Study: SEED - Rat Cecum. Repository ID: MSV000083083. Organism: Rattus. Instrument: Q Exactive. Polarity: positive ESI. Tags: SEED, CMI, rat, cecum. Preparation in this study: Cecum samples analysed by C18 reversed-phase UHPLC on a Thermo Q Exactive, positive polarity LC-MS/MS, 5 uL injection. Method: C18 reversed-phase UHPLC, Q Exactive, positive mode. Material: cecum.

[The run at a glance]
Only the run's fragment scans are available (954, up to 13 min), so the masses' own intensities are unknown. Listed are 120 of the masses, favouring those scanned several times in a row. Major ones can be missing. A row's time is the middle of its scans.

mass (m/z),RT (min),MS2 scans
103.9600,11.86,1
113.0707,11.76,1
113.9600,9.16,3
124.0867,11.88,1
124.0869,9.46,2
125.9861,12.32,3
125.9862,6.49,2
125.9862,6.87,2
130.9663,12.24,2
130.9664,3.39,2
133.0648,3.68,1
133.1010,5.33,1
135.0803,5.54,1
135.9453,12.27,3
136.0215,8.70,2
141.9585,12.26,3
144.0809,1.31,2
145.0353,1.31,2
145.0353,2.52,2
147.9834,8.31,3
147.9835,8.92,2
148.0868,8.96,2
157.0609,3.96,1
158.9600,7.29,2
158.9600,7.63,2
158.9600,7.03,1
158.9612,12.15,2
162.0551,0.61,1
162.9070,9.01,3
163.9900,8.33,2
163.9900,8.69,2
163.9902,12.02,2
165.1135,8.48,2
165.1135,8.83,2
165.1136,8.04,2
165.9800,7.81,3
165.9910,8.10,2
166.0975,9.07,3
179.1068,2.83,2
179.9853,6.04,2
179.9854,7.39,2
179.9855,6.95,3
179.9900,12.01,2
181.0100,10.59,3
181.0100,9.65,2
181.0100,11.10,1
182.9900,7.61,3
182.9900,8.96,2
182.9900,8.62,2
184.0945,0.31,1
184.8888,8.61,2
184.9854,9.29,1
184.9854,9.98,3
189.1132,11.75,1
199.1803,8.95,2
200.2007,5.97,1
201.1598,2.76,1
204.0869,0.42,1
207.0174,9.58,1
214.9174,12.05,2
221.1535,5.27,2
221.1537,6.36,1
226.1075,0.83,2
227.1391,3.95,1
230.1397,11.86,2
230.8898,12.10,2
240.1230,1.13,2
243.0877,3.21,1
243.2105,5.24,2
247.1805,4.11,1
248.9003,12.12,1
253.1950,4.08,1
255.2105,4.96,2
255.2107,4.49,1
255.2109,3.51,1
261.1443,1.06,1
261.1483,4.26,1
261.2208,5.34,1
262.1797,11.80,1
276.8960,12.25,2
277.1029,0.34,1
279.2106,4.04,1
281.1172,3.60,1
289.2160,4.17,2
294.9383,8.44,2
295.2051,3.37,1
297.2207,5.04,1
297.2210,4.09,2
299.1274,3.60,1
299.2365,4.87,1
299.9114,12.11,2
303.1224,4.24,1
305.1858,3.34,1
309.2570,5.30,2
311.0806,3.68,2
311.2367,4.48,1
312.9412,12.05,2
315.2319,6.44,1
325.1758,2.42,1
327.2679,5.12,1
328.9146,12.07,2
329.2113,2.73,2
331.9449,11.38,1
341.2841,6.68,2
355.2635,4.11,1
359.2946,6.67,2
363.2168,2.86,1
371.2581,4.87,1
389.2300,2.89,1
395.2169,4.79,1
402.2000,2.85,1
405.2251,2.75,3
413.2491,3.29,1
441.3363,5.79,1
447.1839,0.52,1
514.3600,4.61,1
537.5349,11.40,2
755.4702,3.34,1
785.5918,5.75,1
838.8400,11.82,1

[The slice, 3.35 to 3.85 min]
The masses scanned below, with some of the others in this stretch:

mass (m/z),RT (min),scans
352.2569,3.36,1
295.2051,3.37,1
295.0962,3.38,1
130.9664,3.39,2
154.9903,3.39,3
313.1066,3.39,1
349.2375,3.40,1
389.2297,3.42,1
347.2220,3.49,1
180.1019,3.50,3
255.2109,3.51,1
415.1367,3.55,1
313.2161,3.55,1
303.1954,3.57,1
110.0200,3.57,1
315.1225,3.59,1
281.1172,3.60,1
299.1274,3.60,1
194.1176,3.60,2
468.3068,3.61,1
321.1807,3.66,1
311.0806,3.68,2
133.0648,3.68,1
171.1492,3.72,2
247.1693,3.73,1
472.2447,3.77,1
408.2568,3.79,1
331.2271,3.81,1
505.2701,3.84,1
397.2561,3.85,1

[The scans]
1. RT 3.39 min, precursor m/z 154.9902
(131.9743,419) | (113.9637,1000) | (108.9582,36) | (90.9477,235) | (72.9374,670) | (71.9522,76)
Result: Reads as inorganic or metal-containing ion. Estimated probability 0.80.

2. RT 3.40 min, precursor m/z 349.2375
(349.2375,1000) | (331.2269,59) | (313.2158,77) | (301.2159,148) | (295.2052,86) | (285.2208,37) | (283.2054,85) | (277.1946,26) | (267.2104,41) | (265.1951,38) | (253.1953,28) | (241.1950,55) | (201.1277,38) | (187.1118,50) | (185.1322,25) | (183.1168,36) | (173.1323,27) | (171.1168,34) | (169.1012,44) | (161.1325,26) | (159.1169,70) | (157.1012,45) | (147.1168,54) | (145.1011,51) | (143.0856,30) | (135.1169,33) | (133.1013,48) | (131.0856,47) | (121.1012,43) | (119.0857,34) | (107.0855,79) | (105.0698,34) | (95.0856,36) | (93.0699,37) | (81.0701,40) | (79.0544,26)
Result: [M+H]+ of C21H32O4; best candidate, uncertain: Alfadolone, CC12CC(=O)C3C(CCC4CC(O)CCC43C)C1CCC2C(=O)CO. Estimated probability 0.61.
Peak assignments: 79.0544: C6H7+; 81.0701: C6H9+; 93.0699: C7H9+; 95.0856: C7H11+; 105.0698: C8H9+; 107.0855: C8H11+; 119.0857: C9H11+; 121.1012: C9H13+; 131.0856: C10H11+; 133.1013: C10H13+; 135.1169: C10H15+; 143.0856: C11H11+; 145.1011: C11H13+; 147.1168: C11H15+; 157.1012: C12H13+; 159.1169: C12H15+; 161.1325: C12H17+; 169.1012: C13H13+; 171.1168: C13H15+; 173.1323: C13H17+; 183.1168: C14H15+; 185.1322: C14H17+; 187.1118: C13H15O+; 201.1277: C14H17O+; 241.1950: C18H25+; 253.1953: C19H25+; 265.1951: C20H25+; 267.2104: C20H27+; 277.1946: C21H25+; 283.2054: C20H27O+; 285.2208: C20H29O+ (CH2O2 + H2O lost); 295.2052: C21H27O+ (3 H2O lost); 301.2159: C20H29O2+ (CH4O2 lost); 313.2158: C21H29O2+ (2 H2O lost); 331.2269: C21H31O3+ (H2O lost); 349.2375: C21H33O4+ (precursor)
Ranked candidates for C21H32O4 [M+H]+: 0.61 Alfadolone, CC12CC(=O)C3C(CCC4CC(O)CCC43C)C1CCC2C(=O)CO; 0.07 CC(=O)C1(O)CCC2C3CCC4CC(O)CCC4(C)C3C(=O)CC21C; 0.05 CC12CCCCC1CCC1C2C2CC3(C(O)O2)C(C(=O)CO)CCC13; 0.04 CC12CCC(O)CC1CCC1C2C(=O)CC2(C)C1CCC(=O)C2(C)O; 0.23 not listed

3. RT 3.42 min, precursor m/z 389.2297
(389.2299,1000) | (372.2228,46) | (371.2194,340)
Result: [M+Na]+ of C21H34O5; best candidate, uncertain: Arbaprostil, CCCCCC(C)(O)C=CC1C(O)CC(=O)C1CC=CCCCC(=O)O. Estimated probability 0.65.
Peak assignments: 371.2194: C21H32NaO4+ (H2O lost); 389.2299: C21H34NaO5+ (precursor)
Ranked candidates for C21H34O5 [M+Na]+: 0.65 Arbaprostil, CCCCCC(C)(O)C=CC1C(O)CC(=O)C1CC=CCCCC(=O)O; 0.04 Prostaglandin E2 methyl ester, CCCCCC(O)C=CC1C(O)CC(=O)C1CC=CCCCC(=O)OC; 0.03 CCCCCC(O)C=CC1C(CCCCCCC(=O)O)=C(C=O)CC1O; 0.28 not listed

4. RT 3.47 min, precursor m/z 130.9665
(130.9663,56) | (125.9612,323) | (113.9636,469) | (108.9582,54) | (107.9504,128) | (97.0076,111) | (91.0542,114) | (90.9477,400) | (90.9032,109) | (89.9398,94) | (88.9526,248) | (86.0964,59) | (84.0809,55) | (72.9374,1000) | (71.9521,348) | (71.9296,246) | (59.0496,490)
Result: Reads as inorganic or metal-containing ion. Estimated probability 0.80.

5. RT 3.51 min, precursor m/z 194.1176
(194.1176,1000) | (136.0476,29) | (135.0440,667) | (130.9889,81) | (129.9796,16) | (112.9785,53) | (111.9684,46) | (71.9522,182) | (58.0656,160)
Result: C11H16NO2+; most likely C11H16NO2 as [M]+. No structure assigned. Estimated probability 0.81.
Peak assignments: 58.0656: C3H8N+; 135.0440: C8H7O2+ (C3H9N lost); 194.1176: C11H16NO2+ (precursor)
Ranked candidates for C11H16NO2 [M]+: 0.48 (4-carboxyphenyl)methyl-trimethylazanium, C[N+](C)(C)Cc1ccc(C(=O)O)cc1; 0.03 (3-carboxyphenyl)methyl-trimethylazanium, C[N+](C)(C)Cc1cccc(C(=O)O)c1; 0.49 not listed

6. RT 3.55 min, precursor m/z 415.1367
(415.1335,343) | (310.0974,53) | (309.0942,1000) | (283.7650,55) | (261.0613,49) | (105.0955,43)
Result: Tentative composition C20H24NaO8+. Estimated probability 0.86.
Peak assignments: 261.0613: C10H13O8+; 309.0942: C13H18NaO7+; 415.1335: C20H24NaO8+ (precursor)

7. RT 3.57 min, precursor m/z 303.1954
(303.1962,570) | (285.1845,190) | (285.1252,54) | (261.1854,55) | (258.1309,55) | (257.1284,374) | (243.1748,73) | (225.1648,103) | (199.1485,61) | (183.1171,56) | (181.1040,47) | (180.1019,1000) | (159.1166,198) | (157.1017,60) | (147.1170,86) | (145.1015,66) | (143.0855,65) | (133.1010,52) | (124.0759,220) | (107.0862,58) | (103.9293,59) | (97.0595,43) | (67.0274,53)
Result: Tentative composition C19H27O3+. This scan alone may not settle the call. Much of the strong signal is not assigned to this ion.

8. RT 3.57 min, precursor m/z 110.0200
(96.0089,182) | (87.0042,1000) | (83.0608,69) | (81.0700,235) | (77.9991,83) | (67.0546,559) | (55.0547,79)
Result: Reads as inorganic or metal-containing ion. This scan alone may not settle the call. Estimated probability 0.90.

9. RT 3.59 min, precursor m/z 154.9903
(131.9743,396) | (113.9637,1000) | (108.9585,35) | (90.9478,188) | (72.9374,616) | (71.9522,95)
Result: Reads as inorganic or metal-containing ion. Estimated probability 0.80.

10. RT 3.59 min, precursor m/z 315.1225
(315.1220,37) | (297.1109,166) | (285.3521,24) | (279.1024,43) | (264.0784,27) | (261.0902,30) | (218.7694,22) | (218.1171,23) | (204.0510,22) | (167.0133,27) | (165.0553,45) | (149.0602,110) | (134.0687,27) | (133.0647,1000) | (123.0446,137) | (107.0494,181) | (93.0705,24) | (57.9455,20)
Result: C18H19O5+; most likely C18H18O5 as [M+H]+. No structure assigned. Estimated probability 0.97.
Peak assignments: 107.0494: C7H7O+; 123.0446: C7H7O2+; 133.0647: C9H9O+; 149.0602: C9H9O2+; 165.0553: C9H9O3+; 279.1024: C18H15O3+ (2 H2O lost); 297.1109: C18H17O4+ (H2O lost); 315.1220: C18H19O5+ (precursor)
Ranked candidates for C18H18O5 [M+H]+: 0.26 5-Hydroxyenterolactone, O=C1OCC(Cc2cccc(O)c2)C1Cc1cc(O)cc(O)c1; 0.10 4'-Hydroxyenterolactone, O=C1OCC(Cc2ccc(O)c(O)c2)C1Cc1cccc(O)c1; 0.08 4-Hydroxyenterolactone, O=C1OCC(Cc2cccc(O)c2)C1Cc1ccc(O)c(O)c1; 0.04 6'-Hydroxyenterolactone, O=C1OCC(Cc2cc(O)ccc2O)C1Cc1cccc(O)c1; 0.04 6-Hydroxyenterolactone, O=C1OCC(Cc2cccc(O)c2)C1Cc1cc(O)ccc1O; 0.48 not listed

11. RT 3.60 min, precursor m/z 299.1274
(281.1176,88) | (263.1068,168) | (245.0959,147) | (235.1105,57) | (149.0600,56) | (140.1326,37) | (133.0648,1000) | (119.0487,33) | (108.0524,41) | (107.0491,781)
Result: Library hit: Enterolactone; C18H18O4; [M+H]+; O=C1OCC(Cc2cccc(O)c2)C1Cc1cccc(O)c1.
Peak assignments: 107.0491: C7H7O+ (piece *Cc1cccc(O)c1); 119.0487: C8H7O+; 133.0648: C9H9O+; 149.0600: C9H9O2+; 245.0959: C18H13O+ (3 H2O lost); 263.1068: C18H15O2+ (2 H2O lost); 281.1176: C18H17O3+ (H2O lost)

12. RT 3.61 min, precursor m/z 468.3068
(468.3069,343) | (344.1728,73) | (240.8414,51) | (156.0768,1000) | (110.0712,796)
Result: Tentative composition C24H42N3O6+. Estimated probability 0.65.
Peak assignments: 110.0712: C5H8N3+; 156.0768: C6H10N3O2+; 468.3069: C24H42N3O6+ (precursor)

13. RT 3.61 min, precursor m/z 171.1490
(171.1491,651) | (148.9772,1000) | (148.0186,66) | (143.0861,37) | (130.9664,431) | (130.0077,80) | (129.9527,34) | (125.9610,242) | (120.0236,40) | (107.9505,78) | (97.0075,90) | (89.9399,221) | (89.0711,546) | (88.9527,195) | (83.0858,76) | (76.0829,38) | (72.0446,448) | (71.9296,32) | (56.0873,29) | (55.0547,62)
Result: Tentative composition C9H19N2O+. Much of the strong signal is not assigned to this ion.

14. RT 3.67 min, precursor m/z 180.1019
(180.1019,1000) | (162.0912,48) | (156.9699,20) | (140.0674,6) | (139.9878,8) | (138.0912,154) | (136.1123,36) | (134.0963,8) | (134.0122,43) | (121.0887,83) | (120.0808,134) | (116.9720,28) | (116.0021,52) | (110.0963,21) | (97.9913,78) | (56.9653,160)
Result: Composition C10H14NO2+; not identified further. Estimated probability 0.99.
Peak assignments: 110.0963: C7H12N+ (C3H2O2 lost); 120.0808: C8H10N+ (C2H4O2 lost); 121.0887: C8H11N+•; 134.0963: C9H12N+ (CH2O2 lost); 136.1123: C9H14N+ (CO2 lost); 138.0912: C8H12NO+ (C2H2O lost); 162.0912: C10H12NO+ (H2O lost); 180.1019: C10H14NO2+ (precursor)

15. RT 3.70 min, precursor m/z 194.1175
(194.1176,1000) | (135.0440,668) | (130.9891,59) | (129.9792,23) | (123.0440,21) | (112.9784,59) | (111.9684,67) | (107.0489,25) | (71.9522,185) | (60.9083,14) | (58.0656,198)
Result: C11H16NO2+; most likely C11H16NO2 as [M]+. No structure assigned. Estimated probability 0.81.
Peak assignments: 58.0656: C3H8N+; 135.0440: C8H7O2+ (C3H9N lost); 194.1176: C11H16NO2+ (precursor)
Ranked candidates for C11H16NO2 [M]+: 0.48 (4-carboxyphenyl)methyl-trimethylazanium, C[N+](C)(C)Cc1ccc(C(=O)O)cc1; 0.03 (3-carboxyphenyl)methyl-trimethylazanium, C[N+](C)(C)Cc1cccc(C(=O)O)c1; 0.49 not listed

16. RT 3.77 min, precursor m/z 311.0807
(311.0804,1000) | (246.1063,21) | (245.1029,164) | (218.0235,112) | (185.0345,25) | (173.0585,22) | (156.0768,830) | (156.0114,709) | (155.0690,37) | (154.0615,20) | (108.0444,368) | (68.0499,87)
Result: Putatively Sulfadimethoxine (C12H14N4O4S, [M+H]+): COc1cc(NS(=O)(=O)c2ccc(N)cc2)nc(OC)n1 No standard was run, so an isomer is possible.
Peak assignments: 108.0444: C6H6NO+; 156.0114: C6H6NO2S+ (piece *S(=O)(=O)c1ccc(N)cc1); 156.0768: C6H10N3O2+ (piece *Nc1cc(OC)nc(OC)n1); 218.0235: C6H8N3O4S+ (piece *S(=O)(=O)Nc1cc(OC)nc(OC)n1); 245.1029: C12H13N4O2+ (H2O2S lost); 311.0804: C12H15N4O4S+ (precursor)

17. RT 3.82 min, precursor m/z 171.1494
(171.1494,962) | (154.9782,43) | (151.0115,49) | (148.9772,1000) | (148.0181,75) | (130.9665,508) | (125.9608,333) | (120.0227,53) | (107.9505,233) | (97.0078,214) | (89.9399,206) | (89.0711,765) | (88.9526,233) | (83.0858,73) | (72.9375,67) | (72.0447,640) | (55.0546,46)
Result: Tentative composition C9H19N2O+. Much of the strong signal is not assigned to this ion.

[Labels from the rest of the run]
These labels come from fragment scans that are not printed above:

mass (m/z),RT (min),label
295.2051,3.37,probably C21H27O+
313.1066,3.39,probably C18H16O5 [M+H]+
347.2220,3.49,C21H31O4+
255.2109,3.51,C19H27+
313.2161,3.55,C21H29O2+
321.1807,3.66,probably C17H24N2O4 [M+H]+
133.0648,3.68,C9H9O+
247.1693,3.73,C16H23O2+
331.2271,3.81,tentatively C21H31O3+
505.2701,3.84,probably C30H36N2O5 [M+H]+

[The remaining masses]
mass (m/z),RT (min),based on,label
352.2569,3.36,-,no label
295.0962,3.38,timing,probably [M+H-H2O]+ of the molecule that gives 313.1066 (C18H16O5)
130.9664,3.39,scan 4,probably an inorganic or metal-containing ion
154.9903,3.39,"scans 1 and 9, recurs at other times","probably an inorganic or metal-containing ion (perhaps background, or a peak's tail)"
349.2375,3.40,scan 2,"tentatively Alfadolone, C21H32O4 [M+H]+"
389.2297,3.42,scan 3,"tentatively Arbaprostil, C21H34O5 [M+Na]+"
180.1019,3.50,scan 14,C10H14NO2+
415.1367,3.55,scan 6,tentatively C20H24NaO8+
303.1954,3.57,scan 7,tentatively C19H27O3+ (the spectrum may be mixed)
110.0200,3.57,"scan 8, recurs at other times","probably an inorganic or metal-containing ion (perhaps background, or a peak's tail)"
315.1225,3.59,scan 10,probably C18H18O5 [M+H]+
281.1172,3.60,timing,probably [M+H-H2O]+ of the molecule that gives 299.1274 (putatively Enterolactone)
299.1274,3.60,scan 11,"putatively Enterolactone, C18H18O4 [M+H]+"
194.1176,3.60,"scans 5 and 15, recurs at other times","probably C11H16NO2 [M]+ (perhaps background, or a peak's tail)"
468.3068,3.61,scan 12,tentatively C24H42N3O6+
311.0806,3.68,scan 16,"putatively Sulfadimethoxine, C12H14N4O4S [M+H]+, often an added standard"
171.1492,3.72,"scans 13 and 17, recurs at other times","tentatively C9H19N2O+ (the spectrum may be mixed) (perhaps background, or a peak's tail)"
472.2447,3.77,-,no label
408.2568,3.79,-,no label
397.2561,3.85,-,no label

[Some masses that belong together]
- At 3.39 min, 2 masses probably come from one molecule, C18H16O5: 313.1066 [M+H]+ and 295.0962 [M+H-H2O]+.
- At 3.60 min, 2 masses probably come from one molecule, putatively Enterolactone (C18H18O4): 299.1274 [M+H]+ and 281.1172 [M+H-H2O]+.